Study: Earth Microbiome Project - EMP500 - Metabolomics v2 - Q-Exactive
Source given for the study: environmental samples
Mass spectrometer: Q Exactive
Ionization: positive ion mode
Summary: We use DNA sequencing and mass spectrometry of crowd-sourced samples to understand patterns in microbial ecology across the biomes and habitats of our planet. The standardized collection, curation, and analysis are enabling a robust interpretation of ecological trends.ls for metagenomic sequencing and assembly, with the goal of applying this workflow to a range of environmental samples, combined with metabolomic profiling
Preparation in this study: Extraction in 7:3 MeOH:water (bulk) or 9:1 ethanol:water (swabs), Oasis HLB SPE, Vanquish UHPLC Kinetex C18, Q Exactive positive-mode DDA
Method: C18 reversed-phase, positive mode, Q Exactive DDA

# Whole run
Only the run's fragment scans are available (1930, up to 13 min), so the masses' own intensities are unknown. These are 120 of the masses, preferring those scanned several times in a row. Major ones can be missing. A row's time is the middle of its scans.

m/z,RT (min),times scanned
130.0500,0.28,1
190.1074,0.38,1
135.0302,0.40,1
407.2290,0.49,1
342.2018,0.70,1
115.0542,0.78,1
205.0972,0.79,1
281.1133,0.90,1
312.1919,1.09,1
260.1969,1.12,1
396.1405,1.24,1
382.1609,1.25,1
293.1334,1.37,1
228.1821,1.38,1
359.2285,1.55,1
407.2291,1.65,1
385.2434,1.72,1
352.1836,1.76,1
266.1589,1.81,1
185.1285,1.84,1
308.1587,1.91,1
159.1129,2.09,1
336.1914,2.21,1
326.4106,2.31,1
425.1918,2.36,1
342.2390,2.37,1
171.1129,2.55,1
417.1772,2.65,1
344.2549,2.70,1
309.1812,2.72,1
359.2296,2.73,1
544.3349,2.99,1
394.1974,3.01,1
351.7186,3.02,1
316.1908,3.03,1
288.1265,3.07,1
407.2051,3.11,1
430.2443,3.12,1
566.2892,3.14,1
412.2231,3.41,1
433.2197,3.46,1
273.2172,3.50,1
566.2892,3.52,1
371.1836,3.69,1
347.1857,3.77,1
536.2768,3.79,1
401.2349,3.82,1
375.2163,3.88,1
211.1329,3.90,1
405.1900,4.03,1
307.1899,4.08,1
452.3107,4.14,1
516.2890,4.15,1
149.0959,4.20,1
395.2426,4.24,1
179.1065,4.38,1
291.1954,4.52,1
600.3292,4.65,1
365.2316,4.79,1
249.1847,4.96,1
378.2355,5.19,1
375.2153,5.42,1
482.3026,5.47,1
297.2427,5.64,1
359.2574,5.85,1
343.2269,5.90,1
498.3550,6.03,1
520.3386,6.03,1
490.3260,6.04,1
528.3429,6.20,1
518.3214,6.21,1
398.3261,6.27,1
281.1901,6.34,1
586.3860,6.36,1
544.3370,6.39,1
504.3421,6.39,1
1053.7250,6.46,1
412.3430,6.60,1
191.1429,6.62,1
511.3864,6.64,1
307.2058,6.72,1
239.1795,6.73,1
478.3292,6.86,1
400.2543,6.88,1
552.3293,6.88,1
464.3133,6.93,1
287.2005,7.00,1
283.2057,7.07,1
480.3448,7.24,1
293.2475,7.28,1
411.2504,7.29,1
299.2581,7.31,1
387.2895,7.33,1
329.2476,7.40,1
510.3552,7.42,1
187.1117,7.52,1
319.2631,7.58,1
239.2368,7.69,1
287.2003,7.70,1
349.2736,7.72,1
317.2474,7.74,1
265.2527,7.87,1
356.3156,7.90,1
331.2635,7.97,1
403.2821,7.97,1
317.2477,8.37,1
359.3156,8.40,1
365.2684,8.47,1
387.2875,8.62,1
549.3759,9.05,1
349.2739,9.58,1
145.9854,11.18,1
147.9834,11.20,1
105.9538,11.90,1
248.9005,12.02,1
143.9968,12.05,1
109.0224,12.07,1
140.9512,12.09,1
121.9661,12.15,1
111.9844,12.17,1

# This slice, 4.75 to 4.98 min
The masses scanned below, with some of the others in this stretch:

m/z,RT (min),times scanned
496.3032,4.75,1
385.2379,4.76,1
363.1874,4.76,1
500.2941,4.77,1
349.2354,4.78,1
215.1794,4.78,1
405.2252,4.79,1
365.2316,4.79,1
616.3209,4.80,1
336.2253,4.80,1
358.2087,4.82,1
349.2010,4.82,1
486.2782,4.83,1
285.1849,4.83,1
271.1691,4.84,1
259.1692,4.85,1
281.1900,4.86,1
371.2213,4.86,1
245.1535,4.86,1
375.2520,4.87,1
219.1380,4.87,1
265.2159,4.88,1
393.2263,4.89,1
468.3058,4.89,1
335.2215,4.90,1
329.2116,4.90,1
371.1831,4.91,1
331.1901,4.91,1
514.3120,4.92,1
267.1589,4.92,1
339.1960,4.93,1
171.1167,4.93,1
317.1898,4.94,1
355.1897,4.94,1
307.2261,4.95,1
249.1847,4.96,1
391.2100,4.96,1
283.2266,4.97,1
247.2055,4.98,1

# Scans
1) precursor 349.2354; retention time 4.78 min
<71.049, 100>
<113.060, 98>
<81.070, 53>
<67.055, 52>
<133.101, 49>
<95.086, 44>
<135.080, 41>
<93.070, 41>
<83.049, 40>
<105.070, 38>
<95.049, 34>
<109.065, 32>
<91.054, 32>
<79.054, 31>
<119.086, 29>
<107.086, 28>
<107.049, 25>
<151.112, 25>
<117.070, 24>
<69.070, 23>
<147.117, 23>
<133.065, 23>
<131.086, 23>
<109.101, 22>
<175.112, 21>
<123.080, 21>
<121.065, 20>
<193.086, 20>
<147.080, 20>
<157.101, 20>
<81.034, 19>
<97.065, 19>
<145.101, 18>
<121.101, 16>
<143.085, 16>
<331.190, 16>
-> Ion formula probably C21H33O4+. Estimated probability 0.80.
Assigned peaks: 67.055: C5H7+ | 69.070: C5H9+ | 71.049: C4H7O+ | 79.054: C6H7+ | 81.034: C5H5O+ | 81.070: C6H9+ | 83.049: C5H7O+ | 91.054: C7H7+ | 93.070: C7H9+ | 95.049: C6H7O+ | 95.086: C7H11+ | 97.065: C6H9O+ | 105.070: C8H9+ | 107.049: C7H7O+ | 107.086: C8H11+ | 109.065: C7H9O+ | 109.101: C8H13+ | 113.060: C6H9O2+ | 117.070: C9H9+ | 119.086: C9H11+ | 121.065: C8H9O+ | 121.101: C9H13+ | 123.080: C8H11O+ | 131.086: C10H11+ | 133.065: C9H9O+ | 133.101: C10H13+ | 135.080: C9H11O+ | 143.085: C11H11+ | 145.101: C11H13+ | 147.080: C10H11O+ | 147.117: C11H15+ | 151.112: C10H15O+ (C11H18O3 lost) | 157.101: C12H13+ (C9H20O4 lost) | 175.112: C12H15O+ (C9H18O3 lost) | 193.086: C11H13O3+ (C10H20O lost)

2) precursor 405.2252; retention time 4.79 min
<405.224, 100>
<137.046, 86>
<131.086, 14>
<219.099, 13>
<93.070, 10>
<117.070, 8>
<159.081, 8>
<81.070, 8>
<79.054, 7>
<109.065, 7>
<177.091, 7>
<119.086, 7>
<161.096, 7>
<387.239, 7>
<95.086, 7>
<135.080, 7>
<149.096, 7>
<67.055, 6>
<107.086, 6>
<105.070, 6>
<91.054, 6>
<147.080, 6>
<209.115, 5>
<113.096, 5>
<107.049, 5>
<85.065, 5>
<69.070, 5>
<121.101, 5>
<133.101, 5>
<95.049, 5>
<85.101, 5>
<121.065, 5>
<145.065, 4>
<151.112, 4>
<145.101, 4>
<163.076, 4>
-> Ion formula probably C21H34NaO6+. This ion alone may not settle the call.

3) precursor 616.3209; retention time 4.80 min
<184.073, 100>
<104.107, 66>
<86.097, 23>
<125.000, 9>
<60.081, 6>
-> Small ions: 104.107 C5H14NO+, 86.097 C5H12N+, 60.081 C3H10N+. Often a marker: 104.107 (choline); isomers are possible. Tentative formulas, best first: C30H47N3NaO9+, score 0.13. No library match.

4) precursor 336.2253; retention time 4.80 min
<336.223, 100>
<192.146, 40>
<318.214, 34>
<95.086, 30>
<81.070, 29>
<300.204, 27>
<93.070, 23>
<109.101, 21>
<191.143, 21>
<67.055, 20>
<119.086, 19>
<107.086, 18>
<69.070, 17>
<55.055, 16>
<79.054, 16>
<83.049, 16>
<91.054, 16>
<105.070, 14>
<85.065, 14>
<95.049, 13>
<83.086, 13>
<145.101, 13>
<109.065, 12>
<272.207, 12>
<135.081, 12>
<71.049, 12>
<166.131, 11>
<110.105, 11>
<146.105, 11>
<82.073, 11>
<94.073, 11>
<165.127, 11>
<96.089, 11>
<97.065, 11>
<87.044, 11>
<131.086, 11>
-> Neutral losses: H2O to 318.214, 2 H2O to 300.204. Small ions: 165.127 C11H17O+, 135.081 C9H11O+, 131.086 C10H11+, 119.086 C9H11+, 109.101 C8H13+, 109.065 C7H9O+, 107.086 C8H11+, 105.070 C8H9+, 97.065 C6H9O+, 95.086 C7H11+, 95.049 C6H7O+, 93.070 C7H9+, 91.054 C7H7+, 87.044 C4H7O2+, 85.065 C5H9O+, 83.086 C6H11+, 83.049 C5H7O+, 81.070 C6H9+, 79.054 C6H7+, 71.049 C4H7O+, 69.070 C5H9+, 67.055 C5H7+, 55.055 C4H7+. Often a marker: 91.054 (benzyl or tropylium); isomers are possible. No confident formula. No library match.

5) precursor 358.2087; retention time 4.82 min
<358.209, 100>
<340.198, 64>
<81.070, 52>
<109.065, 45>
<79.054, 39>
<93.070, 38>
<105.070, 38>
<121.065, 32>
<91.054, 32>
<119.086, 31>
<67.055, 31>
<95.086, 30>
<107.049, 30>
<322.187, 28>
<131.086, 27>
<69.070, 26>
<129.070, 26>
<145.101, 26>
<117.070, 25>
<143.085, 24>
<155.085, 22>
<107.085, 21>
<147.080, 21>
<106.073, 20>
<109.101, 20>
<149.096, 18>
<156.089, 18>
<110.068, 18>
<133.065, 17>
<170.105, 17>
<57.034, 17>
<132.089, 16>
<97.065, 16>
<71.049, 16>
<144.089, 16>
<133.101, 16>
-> Best formula C15H27N5O5 as [M+H]+; not identified further.
Assigned peaks: 57.034: C3H5O+ | 67.055: C5H7+ | 69.070: C5H9+ | 71.049: C4H7O+ | 79.054: C6H7+ | 81.070: C6H9+ | 91.054: C7H7+ | 93.070: C7H9+ | 95.086: C7H11+ | 97.065: C6H9O+ | 105.070: C8H9+ | 107.049: C7H7O+ | 107.085: C8H11+ | 109.065: C7H9O+ | 109.101: C8H13+ | 117.070: C9H9+ | 119.086: C9H11+ | 121.065: C8H9O+ | 129.070: C10H9+ | 131.086: C10H11+ | 133.065: C9H9O+ | 133.101: C10H13+ | 143.085: C11H11+ | 145.101: C11H13+ | 147.080: C10H11O+ | 149.096: C10H13O+ | 155.085: C12H11+ | 322.187: C15H24N5O3+ (2 H2O lost) | 340.198: C15H26N5O4+ (H2O lost) | 358.209: C15H28N5O5+ precursor

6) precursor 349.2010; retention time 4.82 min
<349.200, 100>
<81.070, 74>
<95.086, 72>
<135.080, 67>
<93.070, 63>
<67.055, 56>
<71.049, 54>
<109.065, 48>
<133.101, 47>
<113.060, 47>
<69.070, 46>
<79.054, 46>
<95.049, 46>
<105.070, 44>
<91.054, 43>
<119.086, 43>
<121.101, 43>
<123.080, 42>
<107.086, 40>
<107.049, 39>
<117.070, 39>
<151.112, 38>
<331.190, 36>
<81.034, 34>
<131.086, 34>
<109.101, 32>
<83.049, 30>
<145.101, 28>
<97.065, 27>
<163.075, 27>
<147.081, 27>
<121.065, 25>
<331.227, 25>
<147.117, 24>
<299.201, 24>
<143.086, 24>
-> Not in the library, but it fragments like 4-acetyloxy-8-(3-oxo-2-pent-2-enylcyclopenten-1-yl)octanoic acid (CCC=CCC1=C(CCCCC(CCC(=O)O)OC(C)=O)CCC1=O) offset by -2.0157 = -H2. So [M+H]+ of C20H28O5. Reads as two fewer hydrogens (one more ring or double bond). The formula is firmer than the structure.
Assigned peaks: 67.055: C5H7+ | 69.070: C5H9+ | 71.049: C4H7O+ | 79.054: C6H7+ | 81.034: C5H5O+ | 81.070: C6H9+ | 83.049: C5H7O+ | 91.054: C7H7+ | 93.070: C7H9+ | 95.049: C6H7O+ | 95.086: C7H11+ | 97.065: C6H9O+ | 105.070: C8H9+ | 107.049: C7H7O+ | 107.086: C8H11+ | 109.065: C7H9O+ | 117.070: C9H9+ | 119.086: C9H11+ | 121.065: C8H9O+ | 121.101: C9H13+ | 123.080: C8H11O+ | 131.086: C10H11+ | 133.101: C10H13+ | 135.080: C9H11O+ | 143.086: C11H11+ | 145.101: C11H13+ | 147.081: C10H11O+ | 147.117: C11H15+ | 349.200: C20H29O5+ precursor

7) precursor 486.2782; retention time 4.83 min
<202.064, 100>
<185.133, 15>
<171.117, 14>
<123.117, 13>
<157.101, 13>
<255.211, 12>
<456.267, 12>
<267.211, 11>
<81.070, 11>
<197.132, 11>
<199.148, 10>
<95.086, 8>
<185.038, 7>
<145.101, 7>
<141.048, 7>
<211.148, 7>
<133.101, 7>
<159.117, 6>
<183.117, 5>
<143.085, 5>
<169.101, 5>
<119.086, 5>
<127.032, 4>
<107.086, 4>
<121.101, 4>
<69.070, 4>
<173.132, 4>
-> Neutral losses: CH2O to 456.267. Tentative formulas, best first: C27H40N3O3S+, score 0.73. The first would be C27H39N3O3S as [M+H]+. Under C27H40N3O3S+: assigned product ions: 456.267 C26H38N3O2S+, 267.211 C20H27+, 255.211 C19H27+, 211.148 C16H19+, 199.148 C15H19+, 197.132 C15H17+, 185.133 C14H17+, 183.117 C14H15+, 173.132 C13H17+, 171.117 C13H15+, 169.101 C13H13+, 159.117 C12H15+, 157.101 C12H13+, 145.101 C11H13+, 143.085 C11H11+, 141.048 C6H9N2S+, 133.101 C10H13+, 127.032 C5H7N2S+, 123.117 C9H15+, 121.101 C9H13+, 119.086 C9H11+, 107.086 C8H11+, 95.086 C7H11+, 81.070 C6H9+, 69.070 C5H9+. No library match.

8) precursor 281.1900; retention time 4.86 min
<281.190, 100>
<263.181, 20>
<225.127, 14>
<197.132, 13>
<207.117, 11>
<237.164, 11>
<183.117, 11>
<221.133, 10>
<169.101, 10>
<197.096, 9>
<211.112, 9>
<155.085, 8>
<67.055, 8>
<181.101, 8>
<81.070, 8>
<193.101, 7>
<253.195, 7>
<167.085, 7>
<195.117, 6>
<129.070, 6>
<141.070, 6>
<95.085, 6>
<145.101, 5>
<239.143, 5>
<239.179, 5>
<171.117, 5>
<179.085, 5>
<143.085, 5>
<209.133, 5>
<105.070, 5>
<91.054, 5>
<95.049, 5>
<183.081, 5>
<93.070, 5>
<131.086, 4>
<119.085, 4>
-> Composition C20H25O+; not identified further. Estimated probability 0.99.
Assigned peaks: 67.055: C5H7+ | 81.070: C6H9+ | 91.054: C7H7+ (C13H18O lost) | 93.070: C7H9+ (C13H16O lost) | 95.049: C6H7O+ (C14H18 lost) | 95.085: C7H11+ (C13H14O lost) | 105.070: C8H9+ (C12H16O lost) | 119.085: C9H11+ (C11H14O lost) | 129.070: C10H9+ (C10H16O lost) | 131.086: C10H11+ (C10H14O lost) | 141.070: C11H9+ (C9H16O lost) | 143.085: C11H11+ (C9H14O lost) | 145.101: C11H13+ (C9H12O lost) | 155.085: C12H11+ (C8H14O lost) | 167.085: C13H11+ (C7H14O lost) | 169.101: C13H13+ (C7H12O lost) | 171.117: C13H15+ (C7H10O lost) | 179.085: C14H11+ (C6H14O lost) | 181.101: C14H13+ (C6H12O lost) | 183.081: C13H11O+ (C7H14 lost) | 183.117: C14H15+ (C6H10O lost) | 193.101: C15H13+ (C5H12O lost) | 195.117: C15H15+ (C5H10O lost) | 197.096: C14H13O+ (C6H12 lost) | 197.132: C15H17+ (C5H8O lost) | 207.117: C16H15+ (C4H10O lost) | 209.133: C16H17+ (C4H8O lost) | 211.112: C15H15O+ (C5H10 lost) | 221.133: C17H17+ (C3H8O lost) | 225.127: C16H17O+ (C4H8 lost) | 237.164: C18H21+ (C2H4O lost) | 239.143: C17H19O+ (C3H6 lost) | 239.179: C18H23+ (C2H2O lost) | 253.195: C19H25+ (CO lost) | 281.190: C20H25O+ precursor

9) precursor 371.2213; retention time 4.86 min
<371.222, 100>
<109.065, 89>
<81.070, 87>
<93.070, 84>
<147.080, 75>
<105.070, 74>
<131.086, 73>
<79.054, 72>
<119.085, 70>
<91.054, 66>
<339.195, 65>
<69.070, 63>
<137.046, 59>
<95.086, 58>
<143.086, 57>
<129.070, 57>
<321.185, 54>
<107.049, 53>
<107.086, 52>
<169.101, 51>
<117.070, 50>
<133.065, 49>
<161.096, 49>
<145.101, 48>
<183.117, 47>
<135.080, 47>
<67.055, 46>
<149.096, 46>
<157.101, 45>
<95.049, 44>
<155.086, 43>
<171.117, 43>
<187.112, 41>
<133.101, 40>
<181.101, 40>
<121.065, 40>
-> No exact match. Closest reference: Canrenoic acid, CC12CCC(=O)C=C1C=CC1C2CCC2(C)C1CCC2(O)CCC(=O)O ([M+H]+ 359.2217), shifted by +12.0000 (+C). So [M+H]+ of C23H30O4. Treat the relationship as a lead only.
Assigned peaks: 67.055: C5H7+ | 79.054: C6H7+ | 81.070: C6H9+ | 91.054: C7H7+ | 93.070: C7H9+ | 95.049: C6H7O+ | 95.086: C7H11+ | 105.070: C8H9+ | 107.049: C7H7O+ | 107.086: C8H11+ | 109.065: C7H9O+ | 117.070: C9H9+ | 119.085: C9H11+ | 121.065: C8H9O+ | 129.070: C10H9+ | 131.086: C10H11+ | 133.065: C9H9O+ | 133.101: C10H13+ | 135.080: C9H11O+ | 143.086: C11H11+ | 145.101: C11H13+ | 147.080: C10H11O+ | 149.096: C10H13O+ | 155.086: C12H11+ | 157.101: C12H13+ | 161.096: C11H13O+ | 169.101: C13H13+ | 171.117: C13H15+ | 181.101: C14H13+ (C9H18O4 lost) | 183.117: C14H15+ (C9H16O4 lost) | 187.112: C13H15O+ (C10H16O3 lost) | 371.222: C23H31O4+ precursor

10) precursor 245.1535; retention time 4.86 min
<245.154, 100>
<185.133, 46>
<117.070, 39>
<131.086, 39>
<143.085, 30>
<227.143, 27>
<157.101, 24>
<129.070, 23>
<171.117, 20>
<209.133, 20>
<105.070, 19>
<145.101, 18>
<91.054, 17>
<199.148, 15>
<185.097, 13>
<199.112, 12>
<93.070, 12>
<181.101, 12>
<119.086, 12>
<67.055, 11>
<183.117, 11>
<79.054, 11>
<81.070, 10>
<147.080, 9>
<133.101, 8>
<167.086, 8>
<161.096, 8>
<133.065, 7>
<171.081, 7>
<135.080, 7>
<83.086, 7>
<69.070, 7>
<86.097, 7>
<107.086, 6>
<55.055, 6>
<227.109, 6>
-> Neutral losses: H2O to 227.143, 2 H2O to 209.133, CH2O2 to 199.148, C2H4O2 to 185.133. Small ions: 171.117 C13H15+, 157.101 C12H13+, 145.101 C11H13+, 143.085 C11H11+, 135.080 C9H11O+, 133.101 C10H13+, 131.086 C10H11+, 129.070 C10H9+, 119.086 C9H11+, 117.070 C9H9+, 107.086 C8H11+, 105.070 C8H9+, 93.070 C7H9+, 91.054 C7H7+, 86.097 C5H12N+, 83.086 C6H11+, 81.070 C6H9+, 79.054 C6H7+, 69.070 C5H9+, 67.055 C5H7+, 55.055 C4H7+. Often a marker: 91.054 (benzyl or tropylium); isomers are possible. No confident formula. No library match.

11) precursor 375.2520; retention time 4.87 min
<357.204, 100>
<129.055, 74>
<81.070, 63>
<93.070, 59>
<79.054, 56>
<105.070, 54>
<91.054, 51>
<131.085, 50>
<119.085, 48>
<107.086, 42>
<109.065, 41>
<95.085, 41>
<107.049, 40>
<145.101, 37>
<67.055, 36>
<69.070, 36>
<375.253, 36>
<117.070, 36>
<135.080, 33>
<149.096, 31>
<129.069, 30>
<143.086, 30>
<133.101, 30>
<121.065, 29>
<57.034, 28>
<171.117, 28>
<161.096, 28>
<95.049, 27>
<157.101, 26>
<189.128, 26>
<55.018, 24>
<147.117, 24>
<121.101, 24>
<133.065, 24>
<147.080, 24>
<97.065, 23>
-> Composition C23H35O4+; not identified further. Estimated probability 1.00.
Assigned peaks: 55.018: C3H3O+ | 57.034: C3H5O+ | 67.055: C5H7+ | 69.070: C5H9+ | 79.054: C6H7+ | 81.070: C6H9+ | 91.054: C7H7+ | 93.070: C7H9+ | 95.049: C6H7O+ | 95.085: C7H11+ | 97.065: C6H9O+ | 105.070: C8H9+ | 107.049: C7H7O+ | 107.086: C8H11+ | 109.065: C7H9O+ | 117.070: C9H9+ | 119.085: C9H11+ | 121.065: C8H9O+ | 121.101: C9H13+ | 129.055: C6H9O3+ | 129.069: C10H9+ | 131.085: C10H11+ | 133.065: C9H9O+ | 133.101: C10H13+ | 135.080: C9H11O+ | 143.086: C11H11+ | 145.101: C11H13+ | 147.080: C10H11O+ | 147.117: C11H15+ | 149.096: C10H13O+ | 157.101: C12H13+ | 161.096: C11H13O+ | 171.117: C13H15+ | 189.128: C13H17O+ (C10H18O3 lost) | 375.253: C23H35O4+ precursor

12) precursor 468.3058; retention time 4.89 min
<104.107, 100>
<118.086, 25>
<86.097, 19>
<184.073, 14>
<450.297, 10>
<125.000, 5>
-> Tentative formulas, best first: C24H42N3O6+, score 0.72. The first would be C24H41N3O6 as [M+H]+. Under C24H42N3O6+: peaks explained: 450.297 C24H40N3O5+, 118.086 C5H12NO2+, 104.107 C5H14NO+, 86.097 C5H12N+. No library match.

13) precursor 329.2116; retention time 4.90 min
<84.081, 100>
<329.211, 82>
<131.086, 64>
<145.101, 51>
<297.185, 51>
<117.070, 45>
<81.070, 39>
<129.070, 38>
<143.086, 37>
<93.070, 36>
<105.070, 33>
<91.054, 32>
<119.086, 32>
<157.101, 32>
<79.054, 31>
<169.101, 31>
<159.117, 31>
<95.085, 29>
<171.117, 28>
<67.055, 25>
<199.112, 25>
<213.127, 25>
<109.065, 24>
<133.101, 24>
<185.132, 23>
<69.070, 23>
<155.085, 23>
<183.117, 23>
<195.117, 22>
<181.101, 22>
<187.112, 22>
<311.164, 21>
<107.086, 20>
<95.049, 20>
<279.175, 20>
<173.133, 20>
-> Neutral losses: CH4O to 297.185. Small ions: 173.133 C13H17+, 171.117 C13H15+, 169.101 C13H13+, 159.117 C12H15+, 157.101 C12H13+, 155.085 C12H11+, 145.101 C11H13+, 143.086 C11H11+, 133.101 C10H13+, 131.086 C10H11+, 129.070 C10H9+, 119.086 C9H11+, 117.070 C9H9+, 109.065 C7H9O+, 107.086 C8H11+, 105.070 C8H9+, 95.085 C7H11+, 95.049 C6H7O+, 93.070 C7H9+, 91.054 C7H7+, 84.081 C5H10N+, 81.070 C6H9+, 79.054 C6H7+, 69.070 C5H9+, 67.055 C5H7+. Often a marker: 91.054 (benzyl or tropylium), 84.081 (lysine or pipecolate immonium); isomers are possible. No confident formula. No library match.

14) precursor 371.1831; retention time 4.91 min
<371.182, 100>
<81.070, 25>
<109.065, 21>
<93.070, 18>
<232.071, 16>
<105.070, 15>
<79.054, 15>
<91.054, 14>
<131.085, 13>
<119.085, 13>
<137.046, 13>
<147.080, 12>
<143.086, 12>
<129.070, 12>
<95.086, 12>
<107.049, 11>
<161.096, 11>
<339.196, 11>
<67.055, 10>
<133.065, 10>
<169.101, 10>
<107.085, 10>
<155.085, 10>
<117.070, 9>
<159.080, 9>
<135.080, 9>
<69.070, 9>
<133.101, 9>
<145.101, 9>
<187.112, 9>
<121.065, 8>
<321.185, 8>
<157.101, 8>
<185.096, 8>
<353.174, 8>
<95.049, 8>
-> Ion formula probably C20H28NaO5+. Estimated probability 0.64.
Assigned peaks: 67.055: C5H7+ | 69.070: C5H9+ | 79.054: C6H7+ | 81.070: C6H9+ | 91.054: C7H7+ | 93.070: C7H9+ | 95.049: C6H7O+ | 95.086: C7H11+ | 105.070: C8H9+ | 107.049: C7H7O+ | 107.085: C8H11+ | 109.065: C7H9O+ | 117.070: C9H9+ | 119.085: C9H11+ | 121.065: C8H9O+ | 129.070: C10H9+ | 131.085: C10H11+ | 133.065: C9H9O+ | 133.101: C10H13+ | 135.080: C9H11O+ | 143.086: C11H11+ | 145.101: C11H13+ | 147.080: C10H11O+ | 155.085: C12H11+ | 157.101: C12H13+ | 159.080: C11H11O+ | 161.096: C11H13O+ | 169.101: C13H13+ | 185.096: C13H13O+ (C7H15NaO4 lost) | 187.112: C13H15O+ (C7H13NaO4 lost) | 232.071: C11H13NaO4+• | 371.182: C20H28NaO5+ precursor

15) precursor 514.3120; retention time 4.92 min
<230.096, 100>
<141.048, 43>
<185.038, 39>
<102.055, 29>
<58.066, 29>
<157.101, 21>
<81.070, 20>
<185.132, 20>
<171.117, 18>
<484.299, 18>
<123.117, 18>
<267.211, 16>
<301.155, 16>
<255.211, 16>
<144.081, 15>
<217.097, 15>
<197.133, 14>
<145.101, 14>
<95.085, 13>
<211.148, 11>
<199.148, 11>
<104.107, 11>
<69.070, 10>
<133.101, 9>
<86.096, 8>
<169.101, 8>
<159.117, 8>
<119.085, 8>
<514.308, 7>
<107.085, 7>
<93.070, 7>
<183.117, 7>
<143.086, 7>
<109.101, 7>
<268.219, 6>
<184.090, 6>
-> Small ions: 171.117 C13H15+, 169.101 C13H13+, 159.117 C12H15+, 157.101 C12H13+, 145.101 C11H13+, 144.081 C10H10N+, 143.086 C11H11+, 133.101 C10H13+, 123.117 C9H15+, 119.085 C9H11+, 109.101 C8H13+, 107.085 C8H11+, 104.107 C5H14NO+, 102.055 C4H8NO2+, 95.085 C7H11+, 93.070 C7H9+, 86.096 C5H12N+, 81.070 C6H9+, 69.070 C5H9+, 58.066 C3H8N+. No confident formula. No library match.

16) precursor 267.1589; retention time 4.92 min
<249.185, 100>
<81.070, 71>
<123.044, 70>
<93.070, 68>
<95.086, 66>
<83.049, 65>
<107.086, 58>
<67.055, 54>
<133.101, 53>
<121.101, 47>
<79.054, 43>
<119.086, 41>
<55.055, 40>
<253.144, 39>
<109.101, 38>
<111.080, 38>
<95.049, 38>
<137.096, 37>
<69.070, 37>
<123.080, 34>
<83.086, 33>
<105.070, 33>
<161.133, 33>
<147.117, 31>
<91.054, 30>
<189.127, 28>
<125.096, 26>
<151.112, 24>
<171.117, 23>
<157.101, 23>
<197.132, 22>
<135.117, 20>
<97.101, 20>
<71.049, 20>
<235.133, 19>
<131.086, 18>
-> Composition C15H23O4+; not identified further. This scan alone may not settle the call. Estimated probability 0.93.
Assigned peaks: 55.055: C4H7+ | 67.055: C5H7+ | 69.070: C5H9+ (C10H14O4 lost) | 71.049: C4H7O+ (C11H16O3 lost) | 79.054: C6H7+ (C9H16O4 lost) | 81.070: C6H9+ (C9H14O4 lost) | 83.049: C5H7O+ (C10H16O3 lost) | 83.086: C6H11+ (C9H12O4 lost) | 91.054: C7H7+ (C8H16O4 lost) | 93.070: C7H9+ (C8H14O4 lost) | 95.049: C6H7O+ (C9H16O3 lost) | 95.086: C7H11+ (C8H12O4 lost) | 97.101: C7H13+ (C8H10O4 lost) | 105.070: C8H9+ (C7H14O4 lost) | 107.086: C8H11+ (C7H12O4 lost) | 109.101: C8H13+ (C7H10O4 lost) | 111.080: C7H11O+ (C8H12O3 lost) | 119.086: C9H11+ (C6H12O4 lost) | 121.101: C9H13+ (C6H10O4 lost) | 123.044: C7H7O2+ (C8H16O2 lost) | 123.080: C8H11O+ (C7H12O3 lost) | 125.096: C8H13O+ (C7H10O3 lost) | 131.086: C10H11+ (C5H12O4 lost) | 133.101: C10H13+ (C5H10O4 lost) | 135.117: C10H15+ (C5H8O4 lost) | 137.096: C9H13O+ (C6H10O3 lost) | 147.117: C11H15+ (C4H8O4 lost) | 151.112: C10H15O+ (C5H8O3 lost) | 157.101: C12H13+ | 161.133: C12H17+ (C3H6O4 lost) | 171.117: C13H15+ | 189.127: C13H17O+ (C2H6O3 lost) | 235.133: C14H19O3+ (CH4O lost) | 253.144: C14H21O4+ (CH2 lost)

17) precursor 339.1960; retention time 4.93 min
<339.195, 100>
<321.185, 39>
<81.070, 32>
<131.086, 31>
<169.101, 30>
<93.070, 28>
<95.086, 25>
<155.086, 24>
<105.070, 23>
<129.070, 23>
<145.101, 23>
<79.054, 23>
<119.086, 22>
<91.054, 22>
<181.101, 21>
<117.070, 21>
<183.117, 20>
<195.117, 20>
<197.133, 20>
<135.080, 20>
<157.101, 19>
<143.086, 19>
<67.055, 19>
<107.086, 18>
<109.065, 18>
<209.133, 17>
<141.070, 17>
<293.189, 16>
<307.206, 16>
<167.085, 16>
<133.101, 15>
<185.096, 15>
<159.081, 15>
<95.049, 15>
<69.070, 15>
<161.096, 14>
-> Level 3: related to the [M+H-2H2O]+ ion of Iloprost, CC#CCC(C)C(O)C=CC1C(O)CC2CC(=CCCCC(=O)O)CC21, with +O -H2 (+13.9793 Da). That gives C22H27O3+. The link is tentative.
Assigned peaks: 67.055: C5H7+ | 79.054: C6H7+ | 81.070: C6H9+ | 91.054: C7H7+ | 93.070: C7H9+ | 95.049: C6H7O+ | 95.086: C7H11+ | 105.070: C8H9+ | 107.086: C8H11+ | 109.065: C7H9O+ | 117.070: C9H9+ | 119.086: C9H11+ | 129.070: C10H9+ | 131.086: C10H11+ | 133.101: C10H13+ | 135.080: C9H11O+ | 141.070: C11H9+ (C11H18O3 lost) | 143.086: C11H11+ (C11H16O3 lost) | 145.101: C11H13+ (C11H14O3 lost) | 155.086: C12H11+ (C10H16O3 lost) | 157.101: C12H13+ (C10H14O3 lost) | 159.081: C11H11O+ (C11H16O2 lost) | 161.096: C11H13O+ (C11H14O2 lost) | 167.085: C13H11+ (C9H16O3 lost) | 169.101: C13H13+ (C9H14O3 lost) | 181.101: C14H13+ (C8H14O3 lost) | 183.117: C14H15+ (C8H12O3 lost) | 185.096: C13H13O+ (C9H14O2 lost) | 195.117: C15H15+ (C7H12O3 lost) | 197.133: C15H17+ (C7H10O3 lost) | 209.133: C16H17+ (C6H10O3 lost) | 321.185: C22H25O2+ (H2O lost) | 339.195: C22H27O3+ precursor

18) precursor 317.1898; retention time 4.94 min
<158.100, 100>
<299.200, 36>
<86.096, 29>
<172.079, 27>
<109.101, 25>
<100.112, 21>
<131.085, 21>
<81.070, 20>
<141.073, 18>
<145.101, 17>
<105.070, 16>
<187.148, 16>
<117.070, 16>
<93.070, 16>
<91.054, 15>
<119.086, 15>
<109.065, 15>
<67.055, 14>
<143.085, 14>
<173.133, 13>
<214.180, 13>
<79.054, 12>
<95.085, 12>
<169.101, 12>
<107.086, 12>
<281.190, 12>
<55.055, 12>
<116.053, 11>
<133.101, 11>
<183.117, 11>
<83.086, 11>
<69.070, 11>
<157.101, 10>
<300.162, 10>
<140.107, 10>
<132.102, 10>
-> Neutral losses: NH3 to 300.162. Small ions: 173.133 C13H17+, 169.101 C13H13+, 157.101 C12H13+, 145.101 C11H13+, 143.085 C11H11+, 140.107 C8H14NO+, 133.101 C10H13+, 132.102 C6H14NO2+, 131.085 C10H11+, 119.086 C9H11+, 117.070 C9H9+, 109.101 C8H13+, 109.065 C7H9O+, 107.086 C8H11+, 105.070 C8H9+, 100.112 C6H14N+, 95.085 C7H11+, 93.070 C7H9+, 91.054 C7H7+, 86.096 C5H12N+, 83.086 C6H11+, 81.070 C6H9+, 79.054 C6H7+, 69.070 C5H9+, 67.055 C5H7+, 55.055 C4H7+. Often a marker: 91.054 (benzyl or tropylium), 86.096 (leucine or isoleucine immonium); isomers are possible. No confident formula. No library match.

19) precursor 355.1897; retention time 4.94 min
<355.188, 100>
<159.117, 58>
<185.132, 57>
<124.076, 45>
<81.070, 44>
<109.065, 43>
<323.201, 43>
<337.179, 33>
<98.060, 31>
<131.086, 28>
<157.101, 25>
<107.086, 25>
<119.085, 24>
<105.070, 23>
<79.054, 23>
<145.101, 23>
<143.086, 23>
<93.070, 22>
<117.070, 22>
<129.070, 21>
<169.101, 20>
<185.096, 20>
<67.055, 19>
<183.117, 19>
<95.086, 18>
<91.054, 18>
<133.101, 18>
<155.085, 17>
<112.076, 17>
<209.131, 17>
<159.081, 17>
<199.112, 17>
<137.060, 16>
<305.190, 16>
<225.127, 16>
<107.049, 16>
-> Ion formula probably C22H27O4+. Estimated probability 0.55.
Assigned peaks: 67.055: C5H7+ | 79.054: C6H7+ | 81.070: C6H9+ | 91.054: C7H7+ | 93.070: C7H9+ | 95.086: C7H11+ | 105.070: C8H9+ | 107.049: C7H7O+ | 107.086: C8H11+ | 109.065: C7H9O+ | 117.070: C9H9+ | 119.085: C9H11+ | 129.070: C10H9+ | 131.086: C10H11+ | 133.101: C10H13+ | 137.060: C8H9O2+ | 143.086: C11H11+ | 145.101: C11H13+ | 155.085: C12H11+ | 157.101: C12H13+ (C10H14O4 lost) | 159.081: C11H11O+ (C11H16O3 lost) | 159.117: C12H15+ (C10H12O4 lost) | 169.101: C13H13+ (C9H14O4 lost) | 183.117: C14H15+ (C8H12O4 lost) | 185.096: C13H13O+ (C9H14O3 lost) | 185.132: C14H17+ (C8H10O4 lost) | 199.112: C14H15O+ (C8H12O3 lost) | 225.127: C16H17O+ (C6H10O3 lost) | 337.179: C22H25O3+ (H2O lost) | 355.188: C22H27O4+ precursor

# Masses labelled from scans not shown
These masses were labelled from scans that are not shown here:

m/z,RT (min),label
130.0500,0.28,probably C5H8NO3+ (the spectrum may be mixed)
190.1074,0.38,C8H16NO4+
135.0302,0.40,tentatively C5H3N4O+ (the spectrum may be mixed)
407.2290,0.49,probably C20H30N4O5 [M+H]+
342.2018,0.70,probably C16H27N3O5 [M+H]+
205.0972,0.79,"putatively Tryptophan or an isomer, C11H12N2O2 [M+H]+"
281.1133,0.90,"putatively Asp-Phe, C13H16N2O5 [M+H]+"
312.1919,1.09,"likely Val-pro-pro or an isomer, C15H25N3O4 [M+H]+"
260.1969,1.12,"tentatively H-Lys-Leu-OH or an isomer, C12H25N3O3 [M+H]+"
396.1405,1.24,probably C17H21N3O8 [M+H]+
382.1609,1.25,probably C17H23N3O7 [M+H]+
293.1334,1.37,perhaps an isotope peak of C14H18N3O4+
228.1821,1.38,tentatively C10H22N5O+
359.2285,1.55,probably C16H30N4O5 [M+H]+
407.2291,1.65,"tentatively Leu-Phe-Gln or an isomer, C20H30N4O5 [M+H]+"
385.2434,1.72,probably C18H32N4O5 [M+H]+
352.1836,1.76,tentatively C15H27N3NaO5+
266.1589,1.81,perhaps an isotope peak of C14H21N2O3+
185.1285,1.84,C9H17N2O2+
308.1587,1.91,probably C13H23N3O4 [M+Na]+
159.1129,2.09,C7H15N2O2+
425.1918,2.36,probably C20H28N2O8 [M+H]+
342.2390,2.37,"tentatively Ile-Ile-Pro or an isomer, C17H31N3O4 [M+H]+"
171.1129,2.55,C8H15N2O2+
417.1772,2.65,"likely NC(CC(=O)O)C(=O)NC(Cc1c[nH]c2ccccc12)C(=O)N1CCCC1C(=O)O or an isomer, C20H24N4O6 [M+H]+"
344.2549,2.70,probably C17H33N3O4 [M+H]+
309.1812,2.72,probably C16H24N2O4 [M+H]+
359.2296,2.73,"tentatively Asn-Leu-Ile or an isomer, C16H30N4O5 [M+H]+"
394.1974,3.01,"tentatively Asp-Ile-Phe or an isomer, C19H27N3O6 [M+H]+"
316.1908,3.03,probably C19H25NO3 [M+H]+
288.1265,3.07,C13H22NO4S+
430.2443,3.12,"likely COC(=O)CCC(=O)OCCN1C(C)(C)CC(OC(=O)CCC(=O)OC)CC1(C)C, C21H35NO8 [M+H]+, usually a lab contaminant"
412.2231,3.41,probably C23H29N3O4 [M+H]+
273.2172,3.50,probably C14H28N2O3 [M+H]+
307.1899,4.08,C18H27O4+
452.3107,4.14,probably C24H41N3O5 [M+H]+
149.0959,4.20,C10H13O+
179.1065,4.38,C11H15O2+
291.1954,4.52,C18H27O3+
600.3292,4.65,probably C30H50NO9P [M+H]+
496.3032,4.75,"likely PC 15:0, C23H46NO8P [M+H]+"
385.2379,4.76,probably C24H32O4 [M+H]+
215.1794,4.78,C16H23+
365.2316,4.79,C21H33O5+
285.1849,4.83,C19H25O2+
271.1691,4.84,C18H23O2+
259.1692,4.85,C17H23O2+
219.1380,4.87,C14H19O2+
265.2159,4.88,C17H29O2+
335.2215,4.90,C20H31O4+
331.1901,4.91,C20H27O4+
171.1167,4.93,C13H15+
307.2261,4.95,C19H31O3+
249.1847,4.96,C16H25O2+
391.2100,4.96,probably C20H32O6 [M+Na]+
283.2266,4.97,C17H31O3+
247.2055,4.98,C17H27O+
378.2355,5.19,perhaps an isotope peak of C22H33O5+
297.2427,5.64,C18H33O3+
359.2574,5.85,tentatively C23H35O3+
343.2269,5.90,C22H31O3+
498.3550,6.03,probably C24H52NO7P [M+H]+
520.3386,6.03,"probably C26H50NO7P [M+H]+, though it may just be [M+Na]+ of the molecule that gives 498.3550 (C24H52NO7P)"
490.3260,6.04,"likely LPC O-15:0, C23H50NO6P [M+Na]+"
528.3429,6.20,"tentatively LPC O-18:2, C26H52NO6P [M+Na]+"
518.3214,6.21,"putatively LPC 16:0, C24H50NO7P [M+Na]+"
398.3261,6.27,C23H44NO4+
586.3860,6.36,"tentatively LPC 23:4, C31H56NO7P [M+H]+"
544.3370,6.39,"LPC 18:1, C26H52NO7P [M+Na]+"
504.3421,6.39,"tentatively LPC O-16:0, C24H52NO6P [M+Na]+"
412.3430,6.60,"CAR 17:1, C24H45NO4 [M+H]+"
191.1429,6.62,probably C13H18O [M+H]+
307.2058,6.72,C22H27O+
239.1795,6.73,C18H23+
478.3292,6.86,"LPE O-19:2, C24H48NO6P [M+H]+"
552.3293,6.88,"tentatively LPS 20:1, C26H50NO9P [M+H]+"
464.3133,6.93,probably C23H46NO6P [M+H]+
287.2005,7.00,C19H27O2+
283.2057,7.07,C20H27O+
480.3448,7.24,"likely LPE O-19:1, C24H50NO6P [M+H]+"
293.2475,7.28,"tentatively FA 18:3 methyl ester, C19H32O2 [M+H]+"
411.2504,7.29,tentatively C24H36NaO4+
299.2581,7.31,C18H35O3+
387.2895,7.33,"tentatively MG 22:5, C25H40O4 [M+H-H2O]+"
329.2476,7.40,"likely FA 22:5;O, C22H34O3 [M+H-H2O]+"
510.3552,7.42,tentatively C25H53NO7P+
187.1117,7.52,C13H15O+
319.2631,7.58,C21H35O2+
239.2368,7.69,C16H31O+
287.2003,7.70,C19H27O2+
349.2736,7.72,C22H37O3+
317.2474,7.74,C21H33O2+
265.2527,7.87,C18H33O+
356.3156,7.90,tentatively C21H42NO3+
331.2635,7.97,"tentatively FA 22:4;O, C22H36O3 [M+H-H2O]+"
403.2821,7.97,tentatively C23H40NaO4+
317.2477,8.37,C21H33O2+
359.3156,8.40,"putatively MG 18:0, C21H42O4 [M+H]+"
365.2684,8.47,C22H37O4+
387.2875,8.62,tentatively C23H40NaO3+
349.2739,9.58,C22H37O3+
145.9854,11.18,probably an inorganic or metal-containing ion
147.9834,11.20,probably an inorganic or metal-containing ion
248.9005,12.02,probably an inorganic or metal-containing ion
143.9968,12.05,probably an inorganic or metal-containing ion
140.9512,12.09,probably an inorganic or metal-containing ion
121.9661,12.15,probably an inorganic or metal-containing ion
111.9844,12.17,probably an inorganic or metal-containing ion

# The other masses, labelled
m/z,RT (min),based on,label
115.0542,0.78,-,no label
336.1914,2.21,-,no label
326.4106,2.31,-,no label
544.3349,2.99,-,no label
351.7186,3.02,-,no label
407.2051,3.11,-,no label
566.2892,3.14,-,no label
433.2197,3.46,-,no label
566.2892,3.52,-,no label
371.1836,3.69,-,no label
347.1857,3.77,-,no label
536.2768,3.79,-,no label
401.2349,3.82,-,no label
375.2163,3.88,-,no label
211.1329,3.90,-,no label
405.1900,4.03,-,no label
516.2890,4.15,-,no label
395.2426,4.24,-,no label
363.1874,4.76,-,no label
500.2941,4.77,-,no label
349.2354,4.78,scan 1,tentatively C21H33O4+
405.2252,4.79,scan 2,tentatively C21H34NaO6+
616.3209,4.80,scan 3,no label
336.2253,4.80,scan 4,no label
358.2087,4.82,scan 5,probably C15H27N5O5 [M+H]+
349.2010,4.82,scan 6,probably C20H28O5 [M+H]+
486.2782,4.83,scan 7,no label
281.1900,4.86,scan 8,C20H25O+
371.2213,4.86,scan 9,probably C23H30O4 [M+H]+
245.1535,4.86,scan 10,no label
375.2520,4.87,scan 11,C23H35O4+
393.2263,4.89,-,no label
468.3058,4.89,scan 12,no label
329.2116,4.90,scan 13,no label
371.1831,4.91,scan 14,tentatively C20H28NaO5+
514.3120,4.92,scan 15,no label
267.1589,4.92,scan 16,probably C15H23O4+
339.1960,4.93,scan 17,C22H27O3+
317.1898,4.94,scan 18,no label
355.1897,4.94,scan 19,tentatively C22H27O4+
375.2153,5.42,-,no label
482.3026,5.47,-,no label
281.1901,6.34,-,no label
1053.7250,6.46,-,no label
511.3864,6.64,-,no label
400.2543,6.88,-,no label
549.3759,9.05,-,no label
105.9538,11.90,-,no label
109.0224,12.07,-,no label